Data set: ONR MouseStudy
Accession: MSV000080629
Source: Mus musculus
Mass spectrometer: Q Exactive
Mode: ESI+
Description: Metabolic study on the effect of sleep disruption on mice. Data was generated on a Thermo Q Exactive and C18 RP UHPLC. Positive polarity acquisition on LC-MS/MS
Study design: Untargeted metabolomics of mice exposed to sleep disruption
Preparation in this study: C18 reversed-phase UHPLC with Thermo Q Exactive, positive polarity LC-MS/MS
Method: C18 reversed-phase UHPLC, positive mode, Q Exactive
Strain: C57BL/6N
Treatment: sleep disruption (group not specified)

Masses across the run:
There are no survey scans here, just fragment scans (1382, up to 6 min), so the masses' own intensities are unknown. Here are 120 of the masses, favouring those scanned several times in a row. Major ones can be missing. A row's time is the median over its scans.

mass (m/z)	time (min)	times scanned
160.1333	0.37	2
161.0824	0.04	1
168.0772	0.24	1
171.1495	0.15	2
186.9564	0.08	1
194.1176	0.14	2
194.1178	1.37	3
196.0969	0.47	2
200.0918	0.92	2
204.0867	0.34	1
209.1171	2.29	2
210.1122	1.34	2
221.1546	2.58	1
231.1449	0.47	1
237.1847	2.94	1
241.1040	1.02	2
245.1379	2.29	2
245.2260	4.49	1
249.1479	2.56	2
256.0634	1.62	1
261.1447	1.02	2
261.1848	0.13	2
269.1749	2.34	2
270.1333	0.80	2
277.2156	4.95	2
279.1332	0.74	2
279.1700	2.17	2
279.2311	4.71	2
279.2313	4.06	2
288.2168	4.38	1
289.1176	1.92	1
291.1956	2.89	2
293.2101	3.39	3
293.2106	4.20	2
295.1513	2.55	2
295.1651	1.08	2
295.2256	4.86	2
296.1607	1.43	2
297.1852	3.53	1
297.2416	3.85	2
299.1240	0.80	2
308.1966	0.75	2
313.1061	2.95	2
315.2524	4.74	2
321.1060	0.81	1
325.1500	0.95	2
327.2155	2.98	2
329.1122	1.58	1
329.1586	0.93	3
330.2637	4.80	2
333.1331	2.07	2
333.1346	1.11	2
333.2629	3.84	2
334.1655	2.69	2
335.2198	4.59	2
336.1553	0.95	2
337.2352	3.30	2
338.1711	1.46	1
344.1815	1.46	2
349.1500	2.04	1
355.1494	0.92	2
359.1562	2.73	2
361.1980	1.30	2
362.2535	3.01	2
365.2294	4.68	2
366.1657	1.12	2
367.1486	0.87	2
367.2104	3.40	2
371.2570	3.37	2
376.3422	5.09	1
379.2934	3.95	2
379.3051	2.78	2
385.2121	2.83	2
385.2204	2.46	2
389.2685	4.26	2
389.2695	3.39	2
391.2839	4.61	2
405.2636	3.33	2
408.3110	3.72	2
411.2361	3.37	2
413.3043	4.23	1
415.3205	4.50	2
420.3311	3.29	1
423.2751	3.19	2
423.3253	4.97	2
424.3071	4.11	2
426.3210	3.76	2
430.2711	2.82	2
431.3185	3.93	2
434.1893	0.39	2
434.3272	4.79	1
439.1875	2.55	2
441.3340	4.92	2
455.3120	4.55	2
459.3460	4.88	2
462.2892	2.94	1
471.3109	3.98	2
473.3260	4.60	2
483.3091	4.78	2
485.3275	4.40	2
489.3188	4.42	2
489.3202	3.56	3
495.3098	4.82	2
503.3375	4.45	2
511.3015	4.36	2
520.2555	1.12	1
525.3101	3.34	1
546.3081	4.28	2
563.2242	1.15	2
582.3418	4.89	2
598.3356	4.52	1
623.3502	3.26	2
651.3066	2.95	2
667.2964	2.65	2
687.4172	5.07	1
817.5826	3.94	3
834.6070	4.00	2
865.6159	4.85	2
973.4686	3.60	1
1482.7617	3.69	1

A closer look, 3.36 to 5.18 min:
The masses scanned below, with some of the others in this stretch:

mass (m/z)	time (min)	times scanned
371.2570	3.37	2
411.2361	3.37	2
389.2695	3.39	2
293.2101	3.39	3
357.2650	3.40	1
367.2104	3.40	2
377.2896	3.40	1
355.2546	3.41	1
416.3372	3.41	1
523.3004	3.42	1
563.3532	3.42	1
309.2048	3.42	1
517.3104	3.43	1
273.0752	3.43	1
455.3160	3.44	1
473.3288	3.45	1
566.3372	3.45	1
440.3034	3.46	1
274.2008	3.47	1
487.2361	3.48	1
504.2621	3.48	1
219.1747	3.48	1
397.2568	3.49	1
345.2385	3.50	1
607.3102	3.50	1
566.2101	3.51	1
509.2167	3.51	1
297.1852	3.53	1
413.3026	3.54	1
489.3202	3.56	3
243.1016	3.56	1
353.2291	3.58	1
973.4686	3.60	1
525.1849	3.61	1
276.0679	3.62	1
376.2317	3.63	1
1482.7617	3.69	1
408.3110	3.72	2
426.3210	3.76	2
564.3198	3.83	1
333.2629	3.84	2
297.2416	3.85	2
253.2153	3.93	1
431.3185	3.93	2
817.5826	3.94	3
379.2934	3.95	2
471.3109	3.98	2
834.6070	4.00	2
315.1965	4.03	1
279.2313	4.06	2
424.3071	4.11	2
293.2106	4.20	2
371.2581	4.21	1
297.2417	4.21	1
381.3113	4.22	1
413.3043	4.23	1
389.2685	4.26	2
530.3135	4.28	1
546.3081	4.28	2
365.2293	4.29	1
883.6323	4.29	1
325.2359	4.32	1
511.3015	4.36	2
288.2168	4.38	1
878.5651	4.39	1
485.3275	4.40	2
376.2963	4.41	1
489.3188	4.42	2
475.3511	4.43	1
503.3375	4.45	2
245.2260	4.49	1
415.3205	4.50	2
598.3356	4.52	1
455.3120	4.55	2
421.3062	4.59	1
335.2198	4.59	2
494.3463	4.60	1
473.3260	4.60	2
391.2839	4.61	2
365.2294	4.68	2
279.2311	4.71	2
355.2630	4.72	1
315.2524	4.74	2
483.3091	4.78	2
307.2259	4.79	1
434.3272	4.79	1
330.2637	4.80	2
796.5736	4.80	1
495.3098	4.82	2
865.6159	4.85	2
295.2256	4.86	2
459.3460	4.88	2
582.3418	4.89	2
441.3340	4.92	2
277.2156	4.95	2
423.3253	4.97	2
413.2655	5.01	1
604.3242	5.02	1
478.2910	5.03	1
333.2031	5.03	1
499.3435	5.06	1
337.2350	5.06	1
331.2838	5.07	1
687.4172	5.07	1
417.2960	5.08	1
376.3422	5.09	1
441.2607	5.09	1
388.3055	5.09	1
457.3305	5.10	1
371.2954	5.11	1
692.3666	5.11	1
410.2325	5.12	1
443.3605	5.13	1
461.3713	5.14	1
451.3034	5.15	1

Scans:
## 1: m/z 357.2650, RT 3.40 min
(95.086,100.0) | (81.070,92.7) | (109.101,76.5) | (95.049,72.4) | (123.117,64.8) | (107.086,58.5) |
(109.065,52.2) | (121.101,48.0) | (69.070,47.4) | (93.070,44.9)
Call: Low-mass fragments fit 123.117 C9H15+, 109.101 C8H13+, 107.086 C8H11+, 95.086 C7H11+, 93.070 C7H9+, 81.070 C6H9+, 69.070 C5H9+. Formula candidates: C21H33N4O+, score 0.18.

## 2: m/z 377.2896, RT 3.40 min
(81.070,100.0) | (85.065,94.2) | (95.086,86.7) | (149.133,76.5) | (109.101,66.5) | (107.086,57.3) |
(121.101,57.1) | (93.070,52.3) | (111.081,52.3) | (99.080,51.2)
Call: Low-mass fragments fit 149.133 C11H17+, 109.101 C8H13+, 107.086 C8H11+, 95.086 C7H11+, 93.070 C7H9+, 81.070 C6H9+.

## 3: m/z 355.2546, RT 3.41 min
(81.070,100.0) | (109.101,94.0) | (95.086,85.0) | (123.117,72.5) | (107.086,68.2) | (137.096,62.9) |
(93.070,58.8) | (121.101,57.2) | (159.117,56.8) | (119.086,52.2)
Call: Low-mass fragments fit 123.117 C9H15+, 119.086 C9H11+, 109.101 C8H13+, 107.086 C8H11+, 95.086 C7H11+, 93.070 C7H9+, 81.070 C6H9+.

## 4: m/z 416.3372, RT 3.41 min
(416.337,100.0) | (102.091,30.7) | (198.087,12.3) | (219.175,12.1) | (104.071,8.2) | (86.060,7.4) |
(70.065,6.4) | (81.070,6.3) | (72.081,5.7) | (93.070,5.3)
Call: Tentative composition C23H46NO5+. This spectrum alone may not be enough to confirm it. Estimated probability 0.58.
Peak assignments: m/z 81.070 C6H9+; m/z 93.070 C7H9+; m/z 198.087 C10H14O4+•; m/z 219.175 C15H23O+; m/z 416.337 C23H46NO5+ (precursor)

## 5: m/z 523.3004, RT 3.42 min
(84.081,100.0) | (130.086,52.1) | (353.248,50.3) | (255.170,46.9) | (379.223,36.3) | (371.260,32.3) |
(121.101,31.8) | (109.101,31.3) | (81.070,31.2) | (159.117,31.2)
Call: Low-mass fragments fit 159.117 C12H15+, 109.101 C8H13+, 84.081 C5H10N+, 81.070 C6H9+. Formula candidates: C27H43N2O8+, score 0.48.

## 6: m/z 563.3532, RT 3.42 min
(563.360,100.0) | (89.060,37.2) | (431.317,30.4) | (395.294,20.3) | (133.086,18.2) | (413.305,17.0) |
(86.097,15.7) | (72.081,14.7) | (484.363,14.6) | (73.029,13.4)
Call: Low-mass fragments fit 89.060 C4H9O2+, 86.097 C5H12N+, 73.029 C3H5O2+, 72.081 C4H10N+.

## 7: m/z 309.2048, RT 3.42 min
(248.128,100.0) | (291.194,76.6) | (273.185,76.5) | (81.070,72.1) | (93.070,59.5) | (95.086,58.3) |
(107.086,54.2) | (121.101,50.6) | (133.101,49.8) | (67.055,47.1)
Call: Neutral losses: H2O to 291.194, 2 H2O to 273.185. Low-mass fragments fit 107.086 C8H11+, 95.086 C7H11+, 93.070 C7H9+, 81.070 C6H9+, 67.055 C5H7+.

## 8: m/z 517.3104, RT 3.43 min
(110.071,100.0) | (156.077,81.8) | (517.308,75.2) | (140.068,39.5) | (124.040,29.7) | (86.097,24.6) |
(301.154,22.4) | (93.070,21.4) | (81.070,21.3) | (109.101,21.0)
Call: Low-mass fragments fit 124.040 C6H6NO2+, 109.101 C8H13+, 93.070 C7H9+, 86.097 C5H12N+, 81.070 C6H9+.

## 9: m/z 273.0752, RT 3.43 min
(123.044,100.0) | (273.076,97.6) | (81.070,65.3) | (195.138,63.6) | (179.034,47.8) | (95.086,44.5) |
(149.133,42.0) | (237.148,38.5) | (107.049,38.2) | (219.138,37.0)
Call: Tentative composition C15H13O5+.

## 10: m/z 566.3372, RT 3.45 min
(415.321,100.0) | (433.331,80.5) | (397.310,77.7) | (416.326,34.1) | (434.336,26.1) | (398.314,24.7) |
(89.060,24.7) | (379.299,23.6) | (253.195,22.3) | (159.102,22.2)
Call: Tentative composition C27H52NO9S+.

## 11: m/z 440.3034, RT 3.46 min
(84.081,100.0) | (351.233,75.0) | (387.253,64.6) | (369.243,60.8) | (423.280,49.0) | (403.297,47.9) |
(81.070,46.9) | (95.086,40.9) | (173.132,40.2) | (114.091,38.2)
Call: Tentative composition C24H42NO6+. This scan alone may not settle the call. Estimated probability 0.74.
Peak assignments: m/z 81.070 C6H9+; m/z 95.086 C7H11+; m/z 173.132 C13H17+; m/z 351.233 C24H31O2+; m/z 369.243 C24H33O3+; m/z 387.253 C24H35O4+ loss of 2 H2O + NH3

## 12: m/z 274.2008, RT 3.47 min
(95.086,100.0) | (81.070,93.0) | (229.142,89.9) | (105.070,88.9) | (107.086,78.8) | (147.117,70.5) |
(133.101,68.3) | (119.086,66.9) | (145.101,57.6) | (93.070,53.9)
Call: C14H28NO4+; most likely C14H24O4 as [M+NH4]+. No structure assigned. Estimated probability 0.77.
Peak assignments: m/z 81.070 C6H9+; m/z 93.070 C7H9+; m/z 95.086 C7H11+; m/z 105.070 C8H9+; m/z 107.086 C8H11+; m/z 119.086 C9H11+; m/z 145.101 C11H13+; m/z 147.117 C11H15+; m/z 229.142 C12H21O4+ loss of C2H7N

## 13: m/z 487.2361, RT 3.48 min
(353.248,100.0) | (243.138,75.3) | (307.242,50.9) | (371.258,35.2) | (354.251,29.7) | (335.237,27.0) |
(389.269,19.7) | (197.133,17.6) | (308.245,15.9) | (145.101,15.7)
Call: C24H39O8S+; most likely C24H38O8S as [M+H]+. No structure assigned. Estimated probability 0.93.
Peak assignments: m/z 145.101 C11H13+; m/z 197.133 C15H17+; m/z 243.138 C16H19O2+; m/z 307.242 C23H31+; m/z 389.269 C24H37O4+ loss of H2O4S

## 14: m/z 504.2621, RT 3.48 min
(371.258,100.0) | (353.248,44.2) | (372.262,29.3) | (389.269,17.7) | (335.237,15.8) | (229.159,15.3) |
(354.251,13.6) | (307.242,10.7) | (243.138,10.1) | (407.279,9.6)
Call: Elutes with scan 13, and together they fit one molecule, C24H38O8S, as [M+H]+ there and [M+NH4]+ here. So this ion is probably C24H42NO8S+.

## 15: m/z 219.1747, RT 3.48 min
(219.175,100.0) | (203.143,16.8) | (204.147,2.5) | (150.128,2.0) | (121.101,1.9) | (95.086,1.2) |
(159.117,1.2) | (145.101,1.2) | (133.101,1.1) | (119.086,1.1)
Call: C15H23O+; most likely C15H22O as [M+H]+. No structure assigned. Estimated probability 0.88.
Peak assignments: m/z 95.086 C7H11+; m/z 119.086 C9H11+; m/z 145.101 C11H13+ loss of C4H10O; m/z 159.117 C12H15+ loss of C3H8O; m/z 203.143 C14H19O+ loss of CH4; m/z 219.175 C15H23O+ (precursor)
Ranked candidates for C15H22O [M+H]+: 3,5-Di-tert-butylbenzaldehyde, CC(C)(C)c1cc(C=O)cc(C(C)(C)C)c1: 0.26; something else: 0.74

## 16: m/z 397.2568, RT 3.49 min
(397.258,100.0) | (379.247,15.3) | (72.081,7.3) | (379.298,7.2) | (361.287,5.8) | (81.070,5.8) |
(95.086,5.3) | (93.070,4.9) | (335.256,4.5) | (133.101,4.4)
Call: Neutral losses: H2O to 379.247. Low-mass fragments fit 95.086 C7H11+, 93.070 C7H9+, 81.070 C6H9+, 72.081 C4H10N+.

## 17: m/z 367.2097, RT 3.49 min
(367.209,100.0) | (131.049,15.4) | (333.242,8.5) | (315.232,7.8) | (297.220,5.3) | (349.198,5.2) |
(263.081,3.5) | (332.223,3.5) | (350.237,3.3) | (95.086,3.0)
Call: Tentative composition C18H32NaO6+. Estimated probability 0.68.
Peak assignments: m/z 95.086 C7H11+; m/z 131.049 C9H7O+; m/z 349.198 C18H30NaO5+ loss of H2O; m/z 367.209 C18H32NaO6+ (precursor)

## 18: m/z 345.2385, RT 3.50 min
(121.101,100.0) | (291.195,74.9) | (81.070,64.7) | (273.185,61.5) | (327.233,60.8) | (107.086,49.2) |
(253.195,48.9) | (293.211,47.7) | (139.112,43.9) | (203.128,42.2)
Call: Tentative composition C20H34NaO3+. Another ion of the same compound would help confirm this. Estimated probability 0.73.
Peak assignments: m/z 81.070 C6H9+; m/z 107.086 C8H11+; m/z 139.112 C9H15O+; m/z 253.195 C19H25+

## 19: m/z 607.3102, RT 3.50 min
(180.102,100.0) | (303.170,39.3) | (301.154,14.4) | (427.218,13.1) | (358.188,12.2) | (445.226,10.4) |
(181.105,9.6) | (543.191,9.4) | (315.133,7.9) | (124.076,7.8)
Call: C33H43N4O7+; most likely C33H42N4O7 as [M+H]+. No structure assigned. Estimated probability 0.84.
Peak assignments: m/z 124.076 C7H10NO+; m/z 180.102 C10H14NO2+; m/z 301.154 C17H21N2O3+; m/z 303.170 C17H23N2O3+; m/z 315.133 C17H19N2O4+; m/z 358.188 C17H28NO7+

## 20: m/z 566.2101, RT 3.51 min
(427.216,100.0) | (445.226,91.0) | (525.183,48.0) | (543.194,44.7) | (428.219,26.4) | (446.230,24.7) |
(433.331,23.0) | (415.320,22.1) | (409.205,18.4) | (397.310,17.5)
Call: Unassigned.

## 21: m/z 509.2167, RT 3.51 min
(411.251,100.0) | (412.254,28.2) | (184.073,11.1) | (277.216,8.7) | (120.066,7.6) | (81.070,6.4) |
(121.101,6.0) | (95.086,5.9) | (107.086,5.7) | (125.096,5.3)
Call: Elutes with scan 13, and the two masses fit one molecule, C24H38O8S, as [M+H]+ there and [M+Na]+ here. So this ion is probably C24H38NaO8S+.
Peak assignments: m/z 81.070 C6H9+; m/z 95.086 C7H11+; m/z 107.086 C8H11+; m/z 125.096 C8H13O+; m/z 277.216 C18H29O2+; m/z 411.251 C24H36NaO4+ loss of H2O4S
Ranked candidates for C24H38O8S [M+Na]+: CC(CCC(=O)O)C1CCC2C3C(O)CC4CC(OS(=O)(=O)O)CCC4(C)C3CC(=O)C12C (in silico): 0.12; CC(CCC(=O)O)C1CCC2C3C(OS(=O)(=O)O)CC4CC(=O)CCC4(C)C3CC(O)C12C: 0.11; CC(CCC(=O)O)C1CCC2C3C(=O)CC4CC(O)CCC4(C)C3CC(OS(=O)(=O)O)C12C (in silico): 0.03; something else: 0.74

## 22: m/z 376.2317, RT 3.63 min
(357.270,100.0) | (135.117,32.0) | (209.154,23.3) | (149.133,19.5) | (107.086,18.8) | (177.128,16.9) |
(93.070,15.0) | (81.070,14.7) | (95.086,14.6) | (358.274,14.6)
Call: Low-mass fragments fit 149.133 C11H17+, 135.117 C10H15+, 107.086 C8H11+, 95.086 C7H11+, 93.070 C7H9+, 81.070 C6H9+.

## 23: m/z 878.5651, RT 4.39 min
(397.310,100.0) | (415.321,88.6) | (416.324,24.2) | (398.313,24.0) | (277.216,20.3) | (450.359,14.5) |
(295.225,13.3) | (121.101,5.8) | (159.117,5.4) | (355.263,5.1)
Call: Low-mass fragments fit 159.117 C12H15+.

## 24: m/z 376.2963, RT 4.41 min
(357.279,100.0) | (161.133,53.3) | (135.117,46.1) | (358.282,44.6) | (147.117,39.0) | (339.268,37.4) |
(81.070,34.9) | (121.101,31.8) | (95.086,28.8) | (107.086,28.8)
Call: Formula candidates: C22H38N3O2+, score 0.82. If right, neutral C22H37N3O2, [M+H]+. Under C22H38N3O2+: fragments: 161.133 C12H17+, 147.117 C11H15+, 135.117 C10H15+, 107.086 C8H11+, 95.086 C7H11+, 81.070 C6H9+.

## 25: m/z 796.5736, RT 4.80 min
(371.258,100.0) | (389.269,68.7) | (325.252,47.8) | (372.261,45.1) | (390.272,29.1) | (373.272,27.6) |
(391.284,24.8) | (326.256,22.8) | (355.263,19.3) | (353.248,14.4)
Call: Tentative composition C48H78NO8+. Estimated probability 0.61.
Peak assignments: m/z 325.252 C23H33O+; m/z 353.248 C24H33O2+; m/z 355.263 C24H35O2+; m/z 371.258 C24H35O3+; m/z 373.272 C24H37O3+; m/z 389.269 C24H37O4+; m/z 391.284 C24H39O4+
Ranked candidates for C48H74O8 [M+NH4]+: CC(CCC(=O)O)C1CCC2C3CCC4CC(OC(=O)CCC(C)C5CCC6C7C(O)CC8CC(O)CCC8(C)C7CC(=O)C56C)CCC4(C)C3CC(=O)C12C (in silico): 0.13; something else: 0.87

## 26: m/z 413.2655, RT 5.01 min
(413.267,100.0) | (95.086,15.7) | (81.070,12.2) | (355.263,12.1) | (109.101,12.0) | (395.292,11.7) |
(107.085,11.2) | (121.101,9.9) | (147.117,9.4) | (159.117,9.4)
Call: C24H38NaO4+; most likely C24H38O4 as [M+Na]+. No structure assigned. Estimated probability 0.94.
Peak assignments: m/z 81.070 C6H9+; m/z 95.086 C7H11+; m/z 107.085 C8H11+; m/z 109.101 C8H13+; m/z 147.117 C11H15+; m/z 159.117 C12H15+; m/z 355.263 C24H35O2+; m/z 413.267 C24H38NaO4+ (precursor)
Ranked candidates for C24H38O4 [M+Na]+: Apocholic acid, CC(CCC(=O)O)C1CCC2=C3CCC4CC(O)CCC4(C)C3CC(O)C21C: 0.21; 3a,7k-chenodeoxy-cholic-acid, CC(CCC(=O)O)C1CCC2C3C(=O)CC4CC(O)CCC4(C)C3CCC12C: 0.19; 6beta-Hydroxy-3-oxo-5beta-cholan-24-oic Acid, CC(CCC(=O)O)C1CCC2C3CC(O)C4CC(=O)CCC4(C)C3CCC12C: 0.06; 3beta-Hydroxy-11-oxo-5beta-cholan-24-oic Acid, CC(CCC(=O)O)C1CCC2C3CCC4CC(O)CCC4(C)C3C(=O)CC12C: 0.06; something else: 0.48

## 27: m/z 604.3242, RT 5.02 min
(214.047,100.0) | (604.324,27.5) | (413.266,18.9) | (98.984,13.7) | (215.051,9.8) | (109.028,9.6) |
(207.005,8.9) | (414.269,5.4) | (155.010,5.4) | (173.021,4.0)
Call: C34H47NNaO7+; most likely C34H47NO7 as [M+Na]+. No structure assigned. This scan alone may not settle the call. Estimated probability 0.78.
Peak assignments: m/z 109.028 C6H5O2+; m/z 173.021 C8H6NaO3+; m/z 214.047 C10H9NNaO3+; m/z 604.324 C34H47NNaO7+ (precursor)
Ranked candidates for C34H47NO7 [M+Na]+: CC(CCC(=O)O)C1CCC2C3C(O)CC4CC(OC(=O)CC5C(=O)Nc6ccccc65)CCC4(C)C3CC(O)C12C (in silico): 0.14; something else: 0.86

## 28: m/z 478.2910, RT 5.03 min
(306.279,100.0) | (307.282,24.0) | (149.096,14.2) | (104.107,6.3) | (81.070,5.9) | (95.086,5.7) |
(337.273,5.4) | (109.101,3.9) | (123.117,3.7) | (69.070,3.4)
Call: C23H45NO7P+; most likely C23H44NO7P as [M+H]+. No structure assigned. Estimated probability 0.90.
Peak assignments: m/z 81.070 C6H9+; m/z 95.086 C7H11+; m/z 104.107 C5H14NO+; m/z 149.096 C10H13O+; m/z 306.279 C20H36NO+; m/z 337.273 C21H37O3+
Ranked candidates for C23H44NO7P [M+H]+: GP-NAE 18:2, CCCCCC=CCC=CCCCCCCCC(=O)NCCOP(=O)(O)OCC(O)CO: 0.48; CCCCCC=CCC=CCCCCCCCC(=O)C(CN)OP(=O)(O)OCC(O)CO: 0.05; something else: 0.47

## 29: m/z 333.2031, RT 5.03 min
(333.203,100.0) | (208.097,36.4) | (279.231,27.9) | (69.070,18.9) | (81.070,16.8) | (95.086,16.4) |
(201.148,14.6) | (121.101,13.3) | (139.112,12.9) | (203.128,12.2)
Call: Tentative composition C18H30NaO4+. Estimated probability 0.59.
Peak assignments: m/z 69.070 C5H9+; m/z 81.070 C6H9+; m/z 95.086 C7H11+; m/z 139.112 C9H15O+; m/z 201.148 C11H21O3+; m/z 203.128 C10H19O4+; m/z 333.203 C18H30NaO4+ (precursor)

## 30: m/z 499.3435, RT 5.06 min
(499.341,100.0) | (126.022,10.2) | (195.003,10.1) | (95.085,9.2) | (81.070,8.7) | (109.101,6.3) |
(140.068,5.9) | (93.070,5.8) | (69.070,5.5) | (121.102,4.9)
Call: Low-mass fragments fit 109.101 C8H13+, 95.085 C7H11+, 93.070 C7H9+, 81.070 C6H9+, 69.070 C5H9+.

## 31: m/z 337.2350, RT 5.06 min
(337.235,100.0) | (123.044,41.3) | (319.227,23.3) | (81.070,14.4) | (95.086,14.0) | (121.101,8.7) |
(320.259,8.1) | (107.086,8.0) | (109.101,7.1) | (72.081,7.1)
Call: Low-mass fragments fit 109.101 C8H13+, 107.086 C8H11+, 95.086 C7H11+, 81.070 C6H9+, 72.081 C4H10N+.

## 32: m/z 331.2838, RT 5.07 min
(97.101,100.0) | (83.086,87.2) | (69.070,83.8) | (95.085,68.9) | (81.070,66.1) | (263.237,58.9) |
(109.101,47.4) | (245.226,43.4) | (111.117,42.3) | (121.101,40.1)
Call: C19H39O4+; most likely C19H38O4 as [M+H]+. No structure assigned. Estimated probability 1.00.
Peak assignments: m/z 69.070 C5H9+; m/z 81.070 C6H9+; m/z 83.086 C6H11+; m/z 95.085 C7H11+; m/z 97.101 C7H13+; m/z 109.101 C8H13+; m/z 111.117 C8H15+; m/z 245.226 C18H29+; m/z 263.237 C18H31O+
Ranked candidates for C19H38O4 [M+H]+: methyl 9,18-dihydroxyoctadecanoate, COC(=O)CCCCCCCC(O)CCCCCCCCCO: 0.18; methyl 10,18-dihydroxyoctadecanoate, COC(=O)CCCCCCCCC(O)CCCCCCCCO: 0.16; methyl 9,10-dihydroxyoctadecanoate, CCCCCCCCC(O)C(O)CCCCCCCC(=O)OC: 0.04; something else: 0.62

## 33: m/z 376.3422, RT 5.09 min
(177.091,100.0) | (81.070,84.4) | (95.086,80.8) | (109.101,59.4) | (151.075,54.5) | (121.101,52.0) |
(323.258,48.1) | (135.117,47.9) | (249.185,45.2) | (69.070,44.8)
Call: C21H46NO4+; most likely C21H42O4 as [M+NH4]+. No structure assigned. This scan alone may not settle the call. Estimated probability 0.85.
Peak assignments: m/z 69.070 C5H9+; m/z 81.070 C6H9+; m/z 95.086 C7H11+; m/z 109.101 C8H13+; m/z 135.117 C10H15+

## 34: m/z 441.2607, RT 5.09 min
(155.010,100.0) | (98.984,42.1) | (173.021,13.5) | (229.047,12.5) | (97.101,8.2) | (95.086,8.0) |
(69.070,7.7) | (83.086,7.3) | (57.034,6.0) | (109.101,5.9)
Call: A weak lead: LPG O-14:1, C20H41O8P, [M+H]+. Estimated probability 0.62.
Peak assignments: m/z 57.034 C3H5O+; m/z 69.070 C5H9+; m/z 83.086 C6H11+; m/z 95.086 C7H11+; m/z 97.101 C7H13+; m/z 98.984 H4O4P+; m/z 109.101 C8H13+; m/z 155.010 C3H8O5P+; m/z 173.021 C3H10O6P+; m/z 229.047 C6H14O7P+

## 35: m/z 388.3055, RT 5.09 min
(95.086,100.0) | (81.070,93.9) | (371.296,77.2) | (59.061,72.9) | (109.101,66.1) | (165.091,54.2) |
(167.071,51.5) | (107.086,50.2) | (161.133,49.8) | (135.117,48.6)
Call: Low-mass fragments fit 161.133 C12H17+, 135.117 C10H15+, 109.101 C8H13+, 107.086 C8H11+, 95.086 C7H11+, 81.070 C6H9+, 59.061 C2H7N2+.

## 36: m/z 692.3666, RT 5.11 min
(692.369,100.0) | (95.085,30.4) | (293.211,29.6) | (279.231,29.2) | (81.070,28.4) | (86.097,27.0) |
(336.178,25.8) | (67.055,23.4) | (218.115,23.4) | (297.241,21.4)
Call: Low-mass fragments fit 95.085 C7H11+, 86.097 C5H12N+, 81.070 C6H9+, 67.055 C5H7+. Formula candidates: C36H54NO12+, score 0.08.

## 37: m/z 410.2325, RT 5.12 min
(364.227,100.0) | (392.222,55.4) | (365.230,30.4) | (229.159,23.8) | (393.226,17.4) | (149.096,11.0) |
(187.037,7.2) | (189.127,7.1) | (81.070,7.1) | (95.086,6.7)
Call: Tentative composition C25H32NO4+. Estimated probability 0.50.
Peak assignments: m/z 81.070 C6H9+; m/z 95.086 C7H11+; m/z 149.096 C10H13O+; m/z 189.127 C13H17O+; m/z 229.159 C16H21O+; m/z 364.227 C24H30NO2+ loss of CH2O2; m/z 392.222 C25H30NO3+ loss of H2O

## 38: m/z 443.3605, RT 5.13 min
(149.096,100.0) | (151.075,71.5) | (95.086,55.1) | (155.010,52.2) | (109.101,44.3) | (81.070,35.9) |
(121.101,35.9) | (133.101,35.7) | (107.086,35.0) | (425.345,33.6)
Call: Low-mass fragments fit 109.101 C8H13+, 107.086 C8H11+, 95.086 C7H11+, 81.070 C6H9+.

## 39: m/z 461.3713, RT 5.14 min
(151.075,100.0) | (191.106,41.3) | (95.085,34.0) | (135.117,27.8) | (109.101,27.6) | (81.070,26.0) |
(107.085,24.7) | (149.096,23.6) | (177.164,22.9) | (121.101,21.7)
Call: Formula candidates: C28H49N2O3+, score 0.79. If right, neutral C28H48N2O3, [M+H]+. Under C28H49N2O3+: peaks explained: 191.106 C12H15O2+, 177.164 C13H21+, 151.075 C9H11O2+, 149.096 C10H13O+, 135.117 C10H15+, 109.101 C8H13+, 107.085 C8H11+, 95.085 C7H11+, 81.070 C6H9+.

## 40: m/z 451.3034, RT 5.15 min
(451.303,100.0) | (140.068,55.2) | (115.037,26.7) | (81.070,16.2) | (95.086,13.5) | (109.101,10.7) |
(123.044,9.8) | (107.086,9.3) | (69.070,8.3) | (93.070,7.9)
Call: Tentative composition C24H44NaO6+. This scan alone may not settle the call. Estimated probability 0.76.
Peak assignments: m/z 69.070 C5H9+; m/z 81.070 C6H9+; m/z 93.070 C7H9+; m/z 95.086 C7H11+; m/z 107.086 C8H11+; m/z 109.101 C8H13+; m/z 115.037 C3H8NaO3+; m/z 123.044 C7H7O2+; m/z 451.303 C24H44NaO6+ (precursor)

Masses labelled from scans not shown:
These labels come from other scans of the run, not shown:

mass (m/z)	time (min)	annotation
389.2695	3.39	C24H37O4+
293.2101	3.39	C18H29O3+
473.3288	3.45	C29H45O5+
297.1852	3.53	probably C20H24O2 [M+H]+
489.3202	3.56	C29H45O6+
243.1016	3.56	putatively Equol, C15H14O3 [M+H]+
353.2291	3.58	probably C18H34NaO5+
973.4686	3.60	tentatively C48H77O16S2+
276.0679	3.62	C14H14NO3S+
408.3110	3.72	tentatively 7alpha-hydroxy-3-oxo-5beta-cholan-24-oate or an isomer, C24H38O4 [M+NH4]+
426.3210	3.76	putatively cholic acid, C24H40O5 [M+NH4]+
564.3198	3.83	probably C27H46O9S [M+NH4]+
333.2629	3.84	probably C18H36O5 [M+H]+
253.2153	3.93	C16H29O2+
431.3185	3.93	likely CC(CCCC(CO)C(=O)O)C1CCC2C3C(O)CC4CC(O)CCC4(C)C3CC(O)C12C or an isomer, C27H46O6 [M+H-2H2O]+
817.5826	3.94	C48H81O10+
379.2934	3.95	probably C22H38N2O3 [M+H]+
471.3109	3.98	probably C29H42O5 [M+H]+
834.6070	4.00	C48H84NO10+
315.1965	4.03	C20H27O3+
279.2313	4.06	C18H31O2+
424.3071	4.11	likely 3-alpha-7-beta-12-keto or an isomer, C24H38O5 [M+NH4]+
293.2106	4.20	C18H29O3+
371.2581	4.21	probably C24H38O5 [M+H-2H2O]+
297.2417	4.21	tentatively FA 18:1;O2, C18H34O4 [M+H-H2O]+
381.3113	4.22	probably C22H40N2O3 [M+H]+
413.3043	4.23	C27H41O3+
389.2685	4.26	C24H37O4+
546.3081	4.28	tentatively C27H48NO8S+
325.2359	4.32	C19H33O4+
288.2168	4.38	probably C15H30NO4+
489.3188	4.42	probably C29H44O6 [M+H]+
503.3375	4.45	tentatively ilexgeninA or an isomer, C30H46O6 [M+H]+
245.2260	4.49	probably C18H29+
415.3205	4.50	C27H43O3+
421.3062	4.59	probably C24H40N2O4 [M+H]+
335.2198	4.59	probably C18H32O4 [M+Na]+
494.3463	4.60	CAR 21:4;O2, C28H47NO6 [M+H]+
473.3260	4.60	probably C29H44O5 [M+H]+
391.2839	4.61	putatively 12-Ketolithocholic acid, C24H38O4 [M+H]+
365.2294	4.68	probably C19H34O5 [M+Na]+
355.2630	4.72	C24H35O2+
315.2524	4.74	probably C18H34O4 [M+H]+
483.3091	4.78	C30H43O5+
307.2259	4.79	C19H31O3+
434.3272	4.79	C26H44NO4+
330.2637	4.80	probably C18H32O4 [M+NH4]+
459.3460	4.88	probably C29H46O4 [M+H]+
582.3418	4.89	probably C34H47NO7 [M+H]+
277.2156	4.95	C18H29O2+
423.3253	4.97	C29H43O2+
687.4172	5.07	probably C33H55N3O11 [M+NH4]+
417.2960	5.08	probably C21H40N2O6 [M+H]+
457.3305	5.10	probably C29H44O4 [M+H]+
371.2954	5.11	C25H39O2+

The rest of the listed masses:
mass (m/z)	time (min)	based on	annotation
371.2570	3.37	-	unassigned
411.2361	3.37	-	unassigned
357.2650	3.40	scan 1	unassigned
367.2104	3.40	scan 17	tentatively C18H32NaO6+
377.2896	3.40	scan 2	unassigned
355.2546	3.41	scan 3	unassigned
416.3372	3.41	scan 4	tentatively C23H46NO5+
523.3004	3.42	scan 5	unassigned
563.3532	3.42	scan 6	unassigned
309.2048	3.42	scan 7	unassigned
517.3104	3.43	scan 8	unassigned
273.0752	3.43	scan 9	tentatively C15H13O5+
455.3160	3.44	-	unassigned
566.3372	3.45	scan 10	tentatively C27H52NO9S+
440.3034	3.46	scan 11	tentatively C24H42NO6+
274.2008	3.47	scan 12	probably C14H24O4 [M+NH4]+
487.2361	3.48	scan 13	probably C24H38O8S [M+H]+
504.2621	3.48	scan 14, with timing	probably [M+NH4]+ of the molecule that gives 487.2361 (C24H38O8S)
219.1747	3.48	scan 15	probably C15H22O [M+H]+
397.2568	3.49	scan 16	unassigned
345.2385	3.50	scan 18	tentatively C20H34NaO3+
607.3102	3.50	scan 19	probably C33H42N4O7 [M+H]+
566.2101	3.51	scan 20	unassigned
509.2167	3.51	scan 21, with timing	probably [M+Na]+ of the molecule that gives 487.2361 (C24H38O8S)
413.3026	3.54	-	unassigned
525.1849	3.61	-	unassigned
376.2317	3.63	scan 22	unassigned
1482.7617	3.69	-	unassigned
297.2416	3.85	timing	probably [M+H-2H2O]+ of the molecule that gives 333.2629 (C18H36O5)
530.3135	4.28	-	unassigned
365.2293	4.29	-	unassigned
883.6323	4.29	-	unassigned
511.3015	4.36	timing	probably [M+Na]+ of the molecule that gives 489.3188 (C29H44O6)
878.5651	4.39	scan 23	unassigned
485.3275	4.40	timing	probably [M+H-H2O]+ of the molecule that gives 503.3375 (tentatively ilexgeninA or an isomer)
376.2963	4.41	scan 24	unassigned
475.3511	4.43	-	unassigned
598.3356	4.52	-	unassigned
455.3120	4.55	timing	probably [M+H-H2O]+ of the molecule that gives 473.3260 (C29H44O5)
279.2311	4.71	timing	probably [M+H-2H2O]+ of the molecule that gives 315.2524 (C18H34O4)
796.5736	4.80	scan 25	tentatively C48H78NO8+
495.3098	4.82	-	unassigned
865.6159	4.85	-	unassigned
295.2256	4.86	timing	probably [M+H-H2O]+ of the molecule that gives 330.2637 (C18H32O4)
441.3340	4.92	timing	probably [M+H-H2O]+ of the molecule that gives 459.3460 (C29H46O4)
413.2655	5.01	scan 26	probably C24H38O4 [M+Na]+
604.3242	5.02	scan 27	probably C34H47NO7 [M+Na]+
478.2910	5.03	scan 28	probably C23H44NO7P [M+H]+
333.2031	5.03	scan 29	tentatively C18H30NaO4+
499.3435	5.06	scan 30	unassigned
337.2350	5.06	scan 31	unassigned
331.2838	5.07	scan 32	probably C19H38O4 [M+H]+
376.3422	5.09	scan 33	probably C21H42O4 [M+NH4]+
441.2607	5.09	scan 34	tentatively LPG O-14:1, C20H41O8P [M+H]+
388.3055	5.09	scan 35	unassigned
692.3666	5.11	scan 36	unassigned
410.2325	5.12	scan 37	tentatively C25H32NO4+
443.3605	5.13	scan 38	unassigned
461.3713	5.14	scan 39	unassigned
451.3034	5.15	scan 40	tentatively C24H44NaO6+

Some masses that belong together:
- At 3.48 min, 3 masses probably come from one molecule, C24H38O8S: 487.2361 [M+H]+, 509.2167 [M+Na]+ and 504.2621 [M+NH4]+.
- At 3.84 min, 2 masses probably come from one molecule, C18H36O5: 333.2629 [M+H]+ and 297.2416 [M+H-2H2O]+.
- At 4.42 min, 2 masses probably come from one molecule, C29H44O6: 489.3188 [M+H]+ and 511.3015 [M+Na]+.
- At 4.45 min, 2 masses probably come from one molecule, tentatively ilexgeninA or an isomer (C30H46O6): 503.3375 [M+H]+ and 485.3275 [M+H-H2O]+.
- At 4.60 min, 2 masses probably come from one molecule, C29H44O5: 473.3260 [M+H]+ and 455.3120 [M+H-H2O]+.
- At 4.74 min, 2 masses probably come from one molecule, C18H34O4: 315.2524 [M+H]+ and 279.2311 [M+H-2H2O]+.
- At 4.80 min, 2 masses probably come from one molecule, C18H32O4: 330.2637 [M+NH4]+ and 295.2256 [M+H-H2O]+.
- At 4.88 min, 2 masses probably come from one molecule, C29H46O4: 459.3460 [M+H]+ and 441.3340 [M+H-H2O]+.